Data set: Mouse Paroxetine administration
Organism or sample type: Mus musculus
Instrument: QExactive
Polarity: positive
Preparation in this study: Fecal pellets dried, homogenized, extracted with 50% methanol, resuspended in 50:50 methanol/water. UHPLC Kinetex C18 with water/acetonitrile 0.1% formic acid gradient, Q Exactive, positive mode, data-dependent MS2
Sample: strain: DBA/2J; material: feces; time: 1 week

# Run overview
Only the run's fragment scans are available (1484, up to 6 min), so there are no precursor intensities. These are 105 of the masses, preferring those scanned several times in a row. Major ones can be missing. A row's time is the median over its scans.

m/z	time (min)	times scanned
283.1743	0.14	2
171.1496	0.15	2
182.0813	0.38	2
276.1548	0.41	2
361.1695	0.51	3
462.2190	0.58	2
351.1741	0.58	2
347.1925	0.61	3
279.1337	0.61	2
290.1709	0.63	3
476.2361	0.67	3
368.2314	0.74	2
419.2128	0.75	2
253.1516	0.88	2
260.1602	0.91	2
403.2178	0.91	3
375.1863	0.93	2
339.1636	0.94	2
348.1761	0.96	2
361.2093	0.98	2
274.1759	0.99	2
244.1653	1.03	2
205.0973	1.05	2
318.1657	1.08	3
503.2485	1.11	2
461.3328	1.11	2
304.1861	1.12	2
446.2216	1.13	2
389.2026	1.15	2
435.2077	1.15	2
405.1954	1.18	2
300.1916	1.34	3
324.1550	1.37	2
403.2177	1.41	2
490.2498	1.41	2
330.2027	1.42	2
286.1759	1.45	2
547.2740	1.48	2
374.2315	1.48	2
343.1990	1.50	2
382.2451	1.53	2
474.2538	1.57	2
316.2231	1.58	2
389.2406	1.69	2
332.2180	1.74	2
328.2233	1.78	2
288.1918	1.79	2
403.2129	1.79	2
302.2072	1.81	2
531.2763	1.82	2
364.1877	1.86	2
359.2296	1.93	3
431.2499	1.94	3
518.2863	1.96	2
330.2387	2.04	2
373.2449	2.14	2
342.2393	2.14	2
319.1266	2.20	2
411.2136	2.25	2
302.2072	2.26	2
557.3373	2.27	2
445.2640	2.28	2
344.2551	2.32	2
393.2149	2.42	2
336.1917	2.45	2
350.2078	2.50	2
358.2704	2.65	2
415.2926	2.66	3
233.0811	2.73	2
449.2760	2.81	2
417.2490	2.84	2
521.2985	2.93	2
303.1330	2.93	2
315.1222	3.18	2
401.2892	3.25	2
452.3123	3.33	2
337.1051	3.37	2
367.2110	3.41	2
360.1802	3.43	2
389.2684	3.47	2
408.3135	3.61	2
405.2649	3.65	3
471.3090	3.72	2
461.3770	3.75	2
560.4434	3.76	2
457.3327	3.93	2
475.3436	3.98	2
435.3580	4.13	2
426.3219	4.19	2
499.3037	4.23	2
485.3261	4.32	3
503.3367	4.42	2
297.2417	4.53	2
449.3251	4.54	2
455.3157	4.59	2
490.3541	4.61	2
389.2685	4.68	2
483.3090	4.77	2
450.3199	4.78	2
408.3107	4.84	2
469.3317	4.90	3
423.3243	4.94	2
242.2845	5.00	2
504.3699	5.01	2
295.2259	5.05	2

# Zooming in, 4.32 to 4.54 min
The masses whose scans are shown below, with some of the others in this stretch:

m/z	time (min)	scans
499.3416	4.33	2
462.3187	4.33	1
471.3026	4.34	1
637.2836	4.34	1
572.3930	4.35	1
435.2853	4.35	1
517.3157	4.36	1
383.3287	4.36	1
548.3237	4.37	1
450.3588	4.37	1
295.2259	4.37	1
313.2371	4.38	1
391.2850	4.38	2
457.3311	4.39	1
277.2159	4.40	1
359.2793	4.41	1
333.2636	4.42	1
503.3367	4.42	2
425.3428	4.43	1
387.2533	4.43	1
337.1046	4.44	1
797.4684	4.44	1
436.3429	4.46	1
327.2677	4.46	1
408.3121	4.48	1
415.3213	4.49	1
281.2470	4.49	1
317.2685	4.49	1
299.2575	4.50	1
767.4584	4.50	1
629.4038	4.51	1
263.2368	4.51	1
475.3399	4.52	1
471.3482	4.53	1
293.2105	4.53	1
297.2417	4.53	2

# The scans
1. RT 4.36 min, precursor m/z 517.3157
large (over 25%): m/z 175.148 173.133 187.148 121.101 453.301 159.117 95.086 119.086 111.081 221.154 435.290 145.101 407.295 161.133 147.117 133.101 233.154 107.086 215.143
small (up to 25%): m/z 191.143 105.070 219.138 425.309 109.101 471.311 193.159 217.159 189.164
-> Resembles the [M+H]+ spectrum of ilexgeninA (CC1CCC2(C(=O)O)CCC3(C)C(=CCC4C5(C)CCC(O)C(C)(C(=O)O)C5CCC43C)C2C1(C)O, m/z 503.3367); the precursor differs by +O -H2. That gives C30H44O7 ([M+H]+). Reads as CH2 oxidized to a carbonyl. Treat the relationship as a lead only.
Peak assignments:
- 95.086: C7H11+
- 105.070: C8H9+
- 107.086: C8H11+
- 109.101: C8H13+
- 119.086: C9H11+
- 121.101: C9H13+
- 133.101: C10H13+
- 145.101: C11H13+
- 147.117: C11H15+
- 159.117: C12H15+
- 161.133: C12H17+
- 173.133: C13H17+
- 175.148: C13H19+
- 187.148: C14H19+
- 189.164: C14H21+
- 191.143: C13H19O+
- 193.159: C13H21O+
- 215.143: C15H19O+
- 219.138: C14H19O2+
- 221.154: C14H21O2+
- 233.154: C15H21O2+
- 407.295: C28H39O2+
- 435.290: C29H39O3+
- 453.301: C29H41O4+ (loss of CH2O2 + H2O)

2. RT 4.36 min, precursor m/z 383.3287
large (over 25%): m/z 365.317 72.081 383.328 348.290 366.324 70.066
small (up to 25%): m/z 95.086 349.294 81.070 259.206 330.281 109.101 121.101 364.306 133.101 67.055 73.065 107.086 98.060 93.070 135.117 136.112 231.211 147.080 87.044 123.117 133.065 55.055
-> Likely formula C22H42N2O3 ([M+H]+, ion C22H43N2O3+).
Peak assignments:
- 55.055: C4H7+
- 67.055: C5H7+
- 70.066: C4H8N+
- 72.081: C4H10N+
- 73.065: C4H9O+
- 81.070: C6H9+
- 87.044: C4H7O2+
- 93.070: C7H9+
- 95.086: C7H11+
- 98.060: C5H8NO+
- 107.086: C8H11+
- 109.101: C8H13+
- 121.101: C9H13+
- 123.117: C9H15+
- 133.065: C9H9O+
- 133.101: C10H13+
- 135.117: C10H15+
- 136.112: C9H14N+
- 147.080: C10H11O+
- 330.281: C22H36NO+ (loss of 2 H2O + NH3)
- 348.290: C22H38NO2+ (loss of H2O + NH3)
- 365.317: C22H41N2O2+ (loss of H2O)
- 383.328: C22H43N2O3+ precursor

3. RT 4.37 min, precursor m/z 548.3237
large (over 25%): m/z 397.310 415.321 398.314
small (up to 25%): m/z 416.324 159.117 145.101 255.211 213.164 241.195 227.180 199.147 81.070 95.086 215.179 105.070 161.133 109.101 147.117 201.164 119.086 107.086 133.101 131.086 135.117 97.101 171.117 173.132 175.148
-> Likely formula C27H46O8S ([M+NH4]+, ion C27H50NO8S+).

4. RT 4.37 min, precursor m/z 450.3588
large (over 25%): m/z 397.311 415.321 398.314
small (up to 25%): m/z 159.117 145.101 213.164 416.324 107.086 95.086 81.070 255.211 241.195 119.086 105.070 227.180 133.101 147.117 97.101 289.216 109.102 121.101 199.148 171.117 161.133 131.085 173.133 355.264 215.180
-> Likely formula C27H44O4 ([M+NH4]+, ion C27H48NO4+).
Chance of each structure for C27H44O4 [M+NH4]+:
- 3beta,7alpha-Dihydroxy-5-cholestenoate, CC(CCCC(C)C1CCC2C3C(O)C=C4CC(O)CCC4(C)C3CCC12C)C(=O)O 0.17
- CC(CCCC(C)C1CCC2C3=CCC4CC(O)CCC4(C)C3CC(O)C21C)C(=O)O (in silico) 0.03
- not listed 0.80
Peak assignments:
- 81.070: C6H9+
- 95.086: C7H11+
- 97.101: C7H13+
- 105.070: C8H9+
- 107.086: C8H11+
- 109.102: C8H13+
- 119.086: C9H11+
- 121.101: C9H13+
- 131.085: C10H11+
- 133.101: C10H13+
- 145.101: C11H13+
- 147.117: C11H15+
- 159.117: C12H15+
- 161.133: C12H17+
- 171.117: C13H15+
- 173.133: C13H17+
- 199.148: C15H19+
- 213.164: C16H21+
- 227.180: C17H23+
- 241.195: C18H25+
- 289.216: C19H29O2+
- 355.264: C24H35O2+
- 397.311: C27H41O2+ (loss of 2 H2O + NH3)
- 415.321: C27H43O3+ (loss of H2O + NH3)

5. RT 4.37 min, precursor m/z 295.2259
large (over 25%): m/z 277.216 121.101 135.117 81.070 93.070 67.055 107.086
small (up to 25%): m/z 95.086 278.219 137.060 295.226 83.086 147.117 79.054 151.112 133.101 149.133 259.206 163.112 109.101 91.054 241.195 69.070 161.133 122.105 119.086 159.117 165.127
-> The ion is C18H31O3+.
Peak assignments:
- 67.055: C5H7+
- 69.070: C5H9+
- 79.054: C6H7+
- 81.070: C6H9+
- 83.086: C6H11+
- 91.054: C7H7+
- 93.070: C7H9+
- 95.086: C7H11+
- 107.086: C8H11+
- 109.101: C8H13+
- 119.086: C9H11+
- 121.101: C9H13+
- 133.101: C10H13+
- 135.117: C10H15+
- 137.060: C8H9O2+
- 147.117: C11H15+
- 149.133: C11H17+
- 151.112: C10H15O+
- 159.117: C12H15+
- 161.133: C12H17+
- 163.112: C11H15O+
- 165.127: C11H17O+
- 241.195: C18H25+ (loss of 3 H2O)
- 259.206: C18H27O+ (loss of 2 H2O)
- 277.216: C18H29O2+ (loss of H2O)
- 295.226: C18H31O3+ precursor

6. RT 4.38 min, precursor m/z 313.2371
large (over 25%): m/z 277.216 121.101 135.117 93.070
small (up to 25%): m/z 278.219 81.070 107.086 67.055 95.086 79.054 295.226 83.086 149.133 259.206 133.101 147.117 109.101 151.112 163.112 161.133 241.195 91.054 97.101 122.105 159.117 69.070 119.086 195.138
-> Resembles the [M+H-H2O]+ spectrum of FA 18:2;O3 (m/z 311.2217); the precursor differs by +H2. That gives C18H33O4+. Likely change: two more hydrogens (a reduced form). Treat the relationship as a lead only.
Peak assignments:
- 67.055: C5H7+
- 69.070: C5H9+
- 79.054: C6H7+
- 81.070: C6H9+
- 83.086: C6H11+
- 91.054: C7H7+
- 93.070: C7H9+
- 95.086: C7H11+
- 97.101: C7H13+
- 107.086: C8H11+
- 109.101: C8H13+
- 119.086: C9H11+
- 121.101: C9H13+
- 133.101: C10H13+
- 135.117: C10H15+
- 147.117: C11H15+
- 149.133: C11H17+
- 151.112: C10H15O+
- 159.117: C12H15+
- 161.133: C12H17+
- 163.112: C11H15O+
- 195.138: C12H19O2+
- 241.195: C18H25+
- 259.206: C18H27O+ (loss of 3 H2O)
- 277.216: C18H29O2+ (loss of 2 H2O)
- 295.226: C18H31O3+ (loss of H2O)

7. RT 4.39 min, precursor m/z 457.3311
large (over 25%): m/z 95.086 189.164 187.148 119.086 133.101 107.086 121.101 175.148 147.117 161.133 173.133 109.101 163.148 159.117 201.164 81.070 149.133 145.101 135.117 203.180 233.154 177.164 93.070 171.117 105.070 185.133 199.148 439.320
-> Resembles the [M+H]+ spectrum of Betulonic acid (C=C(C)C1CCC2(C(=O)O)CCC3(C)C(CCC4C5(C)CCC(=O)C(C)(C)C5CCC43C)C12, m/z 455.3520); the precursor differs by +O -CH2. So [M+H]+ of C29H44O4. The link is tentative.
Peak assignments:
- 81.070: C6H9+
- 93.070: C7H9+
- 95.086: C7H11+
- 105.070: C8H9+
- 107.086: C8H11+
- 109.101: C8H13+
- 119.086: C9H11+
- 121.101: C9H13+
- 133.101: C10H13+
- 135.117: C10H15+
- 145.101: C11H13+
- 147.117: C11H15+
- 149.133: C11H17+
- 159.117: C12H15+
- 161.133: C12H17+
- 163.148: C12H19+
- 171.117: C13H15+
- 173.133: C13H17+
- 175.148: C13H19+
- 177.164: C13H21+
- 185.133: C14H17+
- 187.148: C14H19+
- 189.164: C14H21+
- 201.164: C15H21+
- 203.180: C15H23+
- 233.154: C15H21O2+
- 439.320: C29H43O3+ (loss of H2O)

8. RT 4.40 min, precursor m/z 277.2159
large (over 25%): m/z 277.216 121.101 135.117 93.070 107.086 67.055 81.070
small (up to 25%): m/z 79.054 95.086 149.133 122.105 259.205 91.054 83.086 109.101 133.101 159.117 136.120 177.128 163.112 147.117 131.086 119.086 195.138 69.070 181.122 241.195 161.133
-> The ion is C18H29O2+.
Peak assignments:
- 67.055: C5H7+
- 69.070: C5H9+
- 79.054: C6H7+
- 81.070: C6H9+
- 83.086: C6H11+
- 91.054: C7H7+
- 93.070: C7H9+
- 95.086: C7H11+
- 107.086: C8H11+
- 109.101: C8H13+
- 119.086: C9H11+
- 121.101: C9H13+
- 131.086: C10H11+
- 133.101: C10H13+
- 135.117: C10H15+
- 147.117: C11H15+
- 149.133: C11H17+
- 159.117: C12H15+
- 161.133: C12H17+
- 163.112: C11H15O+
- 177.128: C12H17O+
- 181.122: C11H17O2+ (loss of C7H12)
- 195.138: C12H19O2+ (loss of C6H10)
- 241.195: C18H25+ (loss of 2 H2O)
- 259.205: C18H27O+ (loss of H2O)
- 277.216: C18H29O2+ precursor

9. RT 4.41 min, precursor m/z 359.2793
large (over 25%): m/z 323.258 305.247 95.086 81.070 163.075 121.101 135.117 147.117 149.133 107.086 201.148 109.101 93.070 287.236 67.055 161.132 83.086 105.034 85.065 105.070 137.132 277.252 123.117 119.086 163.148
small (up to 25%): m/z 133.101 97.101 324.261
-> Likely formula C20H38O5 ([M+H]+, ion C20H39O5+).
Peak assignments:
- 67.055: C5H7+
- 81.070: C6H9+
- 83.086: C6H11+
- 85.065: C5H9O+
- 93.070: C7H9+
- 95.086: C7H11+
- 97.101: C7H13+
- 105.034: C7H5O+
- 105.070: C8H9+
- 107.086: C8H11+
- 109.101: C8H13+
- 119.086: C9H11+
- 121.101: C9H13+
- 123.117: C9H15+
- 133.101: C10H13+
- 135.117: C10H15+
- 137.132: C10H17+
- 147.117: C11H15+
- 149.133: C11H17+
- 161.132: C12H17+
- 163.075: C10H11O2+
- 163.148: C12H19+
- 201.148: C11H21O3+
- 277.252: C19H33O+
- 287.236: C20H31O+
- 305.247: C20H33O2+ (loss of 3 H2O)
- 323.258: C20H35O3+ (loss of 2 H2O)

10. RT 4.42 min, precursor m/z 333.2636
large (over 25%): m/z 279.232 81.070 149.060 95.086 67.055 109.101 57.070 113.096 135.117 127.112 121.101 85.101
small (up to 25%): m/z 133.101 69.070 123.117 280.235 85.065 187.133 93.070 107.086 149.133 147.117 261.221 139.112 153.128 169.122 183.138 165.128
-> Tentatively 9,10,11-trihydroxyoctadecanoic acid, CCCCCCCC(O)C(O)C(O)CCCCCCCC(=O)O or a related isomer (C18H36O5, [M+H]+).
Chance of each structure for C18H36O5 [M+H]+:
- 9,10,11-trihydroxyoctadecanoic acid, CCCCCCCC(O)C(O)C(O)CCCCCCCC(=O)O 0.08
- Isophloionolic acid, O=C(O)CCCCCCCC(O)C(O)CCCCCCCCO 0.05
- 9,10,12-trihydroxyoctadecanoic acid, CCCCCCC(O)CC(O)C(O)CCCCCCCC(=O)O 0.03
- not listed 0.84
Peak assignments:
- 57.070: C4H9+
- 67.055: C5H7+
- 69.070: C5H9+
- 81.070: C6H9+
- 85.065: C5H9O+
- 85.101: C6H13+
- 93.070: C7H9+
- 95.086: C7H11+
- 107.086: C8H11+
- 109.101: C8H13+
- 113.096: C7H13O+
- 121.101: C9H13+
- 123.117: C9H15+
- 127.112: C8H15O+
- 133.101: C10H13+
- 135.117: C10H15+
- 139.112: C9H15O+
- 147.117: C11H15+
- 149.133: C11H17+
- 153.128: C10H17O+
- 165.128: C11H17O+
- 169.122: C10H17O2+
- 183.138: C11H19O2+
- 187.133: C10H19O3+
- 261.221: C18H29O+
- 279.232: C18H31O2+ (loss of 3 H2O)

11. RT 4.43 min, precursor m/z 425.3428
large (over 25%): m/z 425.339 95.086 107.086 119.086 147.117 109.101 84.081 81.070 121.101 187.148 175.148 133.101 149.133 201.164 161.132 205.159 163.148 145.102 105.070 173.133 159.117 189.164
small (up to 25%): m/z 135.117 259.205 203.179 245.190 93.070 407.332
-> Losses from the precursor: H2O to 407.332. Low-mass fragments fit 173.133 C13H17+, 163.148 C12H19+, 161.132 C12H17+, 159.117 C12H15+, 149.133 C11H17+, 147.117 C11H15+, 145.102 C11H13+, 135.117 C10H15+, 133.101 C10H13+, 121.101 C9H13+, 119.086 C9H11+, 109.101 C8H13+, 107.086 C8H11+, 105.070 C8H9+, 95.086 C7H11+, 93.070 C7H9+, 84.081 C5H10N+, 81.070 C6H9+. No confident formula. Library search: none.

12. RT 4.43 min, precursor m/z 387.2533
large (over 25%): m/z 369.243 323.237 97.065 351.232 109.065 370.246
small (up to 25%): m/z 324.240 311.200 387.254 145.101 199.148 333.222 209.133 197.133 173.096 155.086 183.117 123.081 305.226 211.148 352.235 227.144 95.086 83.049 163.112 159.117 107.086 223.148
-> The ion is C24H35O4+.
Peak assignments:
- 83.049: C5H7O+
- 95.086: C7H11+
- 97.065: C6H9O+
- 107.086: C8H11+
- 109.065: C7H9O+
- 123.081: C8H11O+
- 145.101: C11H13+
- 155.086: C12H11+
- 159.117: C12H15+
- 163.112: C11H15O+
- 173.096: C12H13O+
- 183.117: C14H15+
- 197.133: C15H17+
- 199.148: C15H19+
- 209.133: C16H17+
- 211.148: C16H19+
- 223.148: C17H19+
- 227.144: C16H19O+
- 305.226: C23H29+
- 311.200: C21H27O2+ (loss of C3H8O2)
- 323.237: C23H31O+ (loss of CH2O2 + H2O)
- 333.222: C24H29O+ (loss of 3 H2O)
- 351.232: C24H31O2+ (loss of 2 H2O)
- 369.243: C24H33O3+ (loss of H2O)
- 387.254: C24H35O4+ precursor

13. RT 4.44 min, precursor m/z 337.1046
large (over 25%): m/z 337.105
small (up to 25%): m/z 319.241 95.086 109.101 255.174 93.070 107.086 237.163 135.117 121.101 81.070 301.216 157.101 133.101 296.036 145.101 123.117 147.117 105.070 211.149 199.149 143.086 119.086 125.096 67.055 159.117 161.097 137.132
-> Best ion formula, uncertain: C18H18NaO5+.
Peak assignments:
- 67.055: C5H7+
- 81.070: C6H9+
- 93.070: C7H9+
- 95.086: C7H11+
- 105.070: C8H9+
- 107.086: C8H11+
- 109.101: C8H13+
- 119.086: C9H11+
- 121.101: C9H13+
- 125.096: C8H13O+
- 133.101: C10H13+
- 135.117: C10H15+
- 143.086: C11H11+
- 145.101: C11H13+
- 147.117: C11H15+
- 157.101: C12H13+
- 159.117: C12H15+
- 161.097: C11H13O+
- 337.105: C18H18NaO5+ precursor

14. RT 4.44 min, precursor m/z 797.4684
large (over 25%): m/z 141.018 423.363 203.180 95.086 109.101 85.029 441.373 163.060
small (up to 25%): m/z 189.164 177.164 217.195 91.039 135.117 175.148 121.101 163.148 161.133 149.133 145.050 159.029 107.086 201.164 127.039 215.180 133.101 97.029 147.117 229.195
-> Tentatively Soyasaponin III, CC1(C)CC(O)C2(C)CCC3(C)C(=CCC4C5(C)CCC(OC6OC(C(=O)O)C(O)C(O)C6OC6OC(CO)C(O)C(O)C6O)C(C)(CO)C5CCC43C)C2C1 or a related isomer (C42H68O14, [M+H]+).
Chance of each structure for C42H68O14 [M+H]+:
- Soyasaponin III, CC1(C)CC(O)C2(C)CCC3(C)C(=CCC4C5(C)CCC(OC6OC(C(=O)O)C(O)C(O)C6OC6OC(CO)C(O)C(O)C6O)C(C)(CO)C5CCC43C)C2C1 0.29
- not listed 0.71
Peak assignments:
- 85.029: C4H5O2+
- 91.039: C3H7O3+
- 95.086: C7H11+
- 97.029: C5H5O2+
- 107.086: C8H11+
- 109.101: C8H13+
- 121.101: C9H13+
- 127.039: C6H7O3+
- 133.101: C10H13+
- 135.117: C10H15+
- 141.018: C6H5O4+
- 145.050: C6H9O4+
- 147.117: C11H15+
- 149.133: C11H17+
- 159.029: C6H7O5+
- 161.133: C12H17+
- 163.060: C6H11O5+
- 163.148: C12H19+
- 175.148: C13H19+
- 177.164: C13H21+
- 189.164: C14H21+
- 201.164: C15H21+
- 203.180: C15H23+
- 215.180: C16H23+
- 217.195: C16H25+
- 229.195: C17H25+
- 423.363: C30H47O+
- 441.373: C30H49O2+

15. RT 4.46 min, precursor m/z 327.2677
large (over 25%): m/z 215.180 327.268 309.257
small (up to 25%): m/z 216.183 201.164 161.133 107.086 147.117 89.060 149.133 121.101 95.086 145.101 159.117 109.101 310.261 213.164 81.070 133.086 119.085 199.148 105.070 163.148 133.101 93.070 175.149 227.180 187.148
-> The ion is C23H35O+.
Peak assignments:
- 81.070: C6H9+
- 93.070: C7H9+
- 95.086: C7H11+
- 105.070: C8H9+
- 107.086: C8H11+
- 109.101: C8H13+
- 119.085: C9H11+
- 121.101: C9H13+
- 133.101: C10H13+
- 145.101: C11H13+
- 147.117: C11H15+
- 149.133: C11H17+
- 159.117: C12H15+
- 161.133: C12H17+
- 163.148: C12H19+
- 175.149: C13H19+
- 199.148: C15H19+
- 201.164: C15H21+
- 213.164: C16H21+
- 215.180: C16H23+
- 309.257: C23H33+ (loss of H2O)
- 327.268: C23H35O+ precursor

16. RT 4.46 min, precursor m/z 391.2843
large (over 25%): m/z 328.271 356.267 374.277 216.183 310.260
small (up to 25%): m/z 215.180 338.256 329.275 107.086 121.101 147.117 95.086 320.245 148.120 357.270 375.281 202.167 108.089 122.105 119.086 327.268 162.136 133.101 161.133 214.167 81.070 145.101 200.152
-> The ion is C24H39O4+. This scan alone may not settle the call. Some main peaks are unassigned, so the spectrum may be mixed.

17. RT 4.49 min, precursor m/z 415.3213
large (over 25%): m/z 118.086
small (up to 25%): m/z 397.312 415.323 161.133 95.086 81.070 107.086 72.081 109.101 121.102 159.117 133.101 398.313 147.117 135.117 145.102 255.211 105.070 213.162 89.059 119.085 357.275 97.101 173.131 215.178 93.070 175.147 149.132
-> The ion is C27H43O3+. Some main peaks are unassigned, so the spectrum may be mixed.

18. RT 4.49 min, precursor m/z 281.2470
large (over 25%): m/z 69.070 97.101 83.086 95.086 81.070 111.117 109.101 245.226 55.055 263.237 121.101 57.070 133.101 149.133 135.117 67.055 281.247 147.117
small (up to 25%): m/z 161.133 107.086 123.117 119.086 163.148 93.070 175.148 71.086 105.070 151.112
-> The ion is C18H33O2+. Likely class: Fatty Acyls.
Peak assignments:
- 55.055: C4H7+
- 57.070: C4H9+
- 67.055: C5H7+
- 69.070: C5H9+
- 71.086: C5H11+
- 81.070: C6H9+
- 83.086: C6H11+
- 93.070: C7H9+
- 95.086: C7H11+
- 97.101: C7H13+
- 105.070: C8H9+
- 107.086: C8H11+
- 109.101: C8H13+
- 111.117: C8H15+
- 119.086: C9H11+
- 121.101: C9H13+
- 123.117: C9H15+
- 133.101: C10H13+
- 135.117: C10H15+
- 147.117: C11H15+
- 149.133: C11H17+
- 151.112: C10H15O+
- 163.148: C12H19+
- 245.226: C18H29+ (loss of 2 H2O)
- 263.237: C18H31O+ (loss of H2O)
- 281.247: C18H33O2+ precursor

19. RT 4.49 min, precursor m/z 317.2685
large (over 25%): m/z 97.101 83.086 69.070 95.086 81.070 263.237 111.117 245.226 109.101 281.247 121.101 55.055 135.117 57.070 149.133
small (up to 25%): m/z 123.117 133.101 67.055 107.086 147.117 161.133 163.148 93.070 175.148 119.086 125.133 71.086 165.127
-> Level 3: related to the [M+H]+ ion of 8-hydroxy-8-(3-octyloxiran-2-yl)octanoic acid, CCCCCCCCC1OC1C(O)CCCCCCC(=O)O, with +H2 (+2.0157 Da). Ion C18H37O4+, neutral C18H36O4. Treat the relationship as a lead only.
Peak assignments:
- 81.070: C6H9+
- 83.086: C6H11+
- 93.070: C7H9+
- 95.086: C7H11+
- 97.101: C7H13+
- 107.086: C8H11+
- 109.101: C8H13+
- 111.117: C8H15+
- 119.086: C9H11+
- 121.101: C9H13+
- 123.117: C9H15+
- 125.133: C9H17+
- 133.101: C10H13+
- 135.117: C10H15+
- 147.117: C11H15+
- 149.133: C11H17+
- 161.133: C12H17+
- 163.148: C12H19+
- 165.127: C11H17O+
- 245.226: C18H29+
- 263.237: C18H31O+ (loss of 3 H2O)
- 281.247: C18H33O2+ (loss of 2 H2O)

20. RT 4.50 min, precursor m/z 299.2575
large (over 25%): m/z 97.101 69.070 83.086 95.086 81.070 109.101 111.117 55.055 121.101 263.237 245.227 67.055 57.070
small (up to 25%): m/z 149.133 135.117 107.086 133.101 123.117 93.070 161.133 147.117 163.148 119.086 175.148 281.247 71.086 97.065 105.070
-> Comes out with scan 19, and the two masses fit one molecule, C18H36O4, as [M+H]+ there and [M+H-H2O]+ here. So this ion is probably C18H35O3+.
Peak assignments:
- 55.055: C4H7+
- 57.070: C4H9+
- 67.055: C5H7+
- 69.070: C5H9+
- 71.086: C5H11+
- 81.070: C6H9+
- 83.086: C6H11+
- 93.070: C7H9+
- 95.086: C7H11+
- 97.065: C6H9O+
- 97.101: C7H13+
- 105.070: C8H9+
- 107.086: C8H11+
- 109.101: C8H13+
- 111.117: C8H15+
- 119.086: C9H11+
- 121.101: C9H13+
- 123.117: C9H15+
- 133.101: C10H13+
- 135.117: C10H15+
- 147.117: C11H15+
- 149.133: C11H17+
- 161.133: C12H17+
- 163.148: C12H19+
- 245.227: C18H29+ (loss of 3 H2O)
- 263.237: C18H31O+ (loss of 2 H2O)
- 281.247: C18H33O2+ (loss of H2O)

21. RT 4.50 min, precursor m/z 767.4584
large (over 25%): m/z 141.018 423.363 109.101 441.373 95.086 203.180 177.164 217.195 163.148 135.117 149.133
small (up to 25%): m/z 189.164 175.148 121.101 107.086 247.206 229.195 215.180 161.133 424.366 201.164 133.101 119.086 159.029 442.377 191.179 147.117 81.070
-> Likely Soyasaponin IV, CC1(C)CC(O)C2(C)CCC3(C)C(=CCC4C5(C)CCC(OC6OC(C(=O)O)C(O)C(O)C6OC6OCC(O)C(O)C6O)C(C)(CO)C5CCC43C)C2C1 or a close isomer (C41H66O13, [M+H]+).
Chance of each structure for C41H66O13 [M+H]+:
- Soyasaponin IV, CC1(C)CC(O)C2(C)CCC3(C)C(=CCC4C5(C)CCC(OC6OC(C(=O)O)C(O)C(O)C6OC6OCC(O)C(O)C6O)C(C)(CO)C5CCC43C)C2C1 0.17
- not listed 0.83
Peak assignments:
- 81.070: C6H9+
- 95.086: C7H11+
- 107.086: C8H11+
- 109.101: C8H13+
- 119.086: C9H11+
- 121.101: C9H13+
- 133.101: C10H13+
- 135.117: C10H15+
- 141.018: C6H5O4+
- 147.117: C11H15+
- 149.133: C11H17+
- 159.029: C6H7O5+
- 161.133: C12H17+
- 163.148: C12H19+
- 175.148: C13H19+
- 177.164: C13H21+
- 189.164: C14H21+
- 191.179: C14H23+
- 201.164: C15H21+
- 203.180: C15H23+
- 215.180: C16H23+
- 217.195: C16H25+
- 229.195: C17H25+
- 247.206: C17H27O+
- 423.363: C30H47O+
- 441.373: C30H49O2+

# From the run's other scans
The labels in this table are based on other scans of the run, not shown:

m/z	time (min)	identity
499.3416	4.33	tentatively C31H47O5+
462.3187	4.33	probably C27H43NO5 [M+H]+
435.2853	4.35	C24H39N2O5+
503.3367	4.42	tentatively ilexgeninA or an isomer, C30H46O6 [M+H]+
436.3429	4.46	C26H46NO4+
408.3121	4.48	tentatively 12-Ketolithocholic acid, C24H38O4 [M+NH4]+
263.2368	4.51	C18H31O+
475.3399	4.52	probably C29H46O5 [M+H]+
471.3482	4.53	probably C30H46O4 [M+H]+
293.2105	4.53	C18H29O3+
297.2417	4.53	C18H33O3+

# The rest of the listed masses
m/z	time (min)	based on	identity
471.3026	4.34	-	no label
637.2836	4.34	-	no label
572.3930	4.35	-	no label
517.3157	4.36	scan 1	probably C30H44O7 [M+H]+
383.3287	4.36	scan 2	probably C22H42N2O3 [M+H]+
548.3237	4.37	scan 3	probably C27H46O8S [M+NH4]+
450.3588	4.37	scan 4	probably C27H44O4 [M+NH4]+
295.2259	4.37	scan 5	C18H31O3+
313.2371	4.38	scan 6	C18H33O4+
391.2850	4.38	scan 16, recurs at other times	probably C24H39O4+ (the spectrum may be mixed) (perhaps background, or a peak's tail)
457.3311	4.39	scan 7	probably C29H44O4 [M+H]+
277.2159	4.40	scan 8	C18H29O2+
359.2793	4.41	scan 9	probably C20H38O5 [M+H]+
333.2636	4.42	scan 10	tentatively 9,10,11-trihydroxyoctadecanoic acid or an isomer, C18H36O5 [M+H]+
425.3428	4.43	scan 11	no label
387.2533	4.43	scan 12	C24H35O4+
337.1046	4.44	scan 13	tentatively C18H18NaO5+
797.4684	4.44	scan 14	tentatively Soyasaponin III or an isomer, C42H68O14 [M+H]+
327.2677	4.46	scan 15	C23H35O+
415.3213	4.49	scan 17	probably C27H43O3+ (the spectrum may be mixed)
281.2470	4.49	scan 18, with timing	probably [M+H-2H2O]+ of the molecule that gives 317.2685 (C18H36O4)
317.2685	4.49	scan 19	probably C18H36O4 [M+H]+
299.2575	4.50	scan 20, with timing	probably [M+H-H2O]+ of the molecule that gives 317.2685 (C18H36O4)
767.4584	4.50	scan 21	likely Soyasaponin IV or an isomer, C41H66O13 [M+H]+
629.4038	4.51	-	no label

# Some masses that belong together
- At 4.49 min, 3 masses probably come from one molecule, C18H36O4: 317.2685 [M+H]+, 299.2575 [M+H-H2O]+ and 281.2470 [M+H-2H2O]+.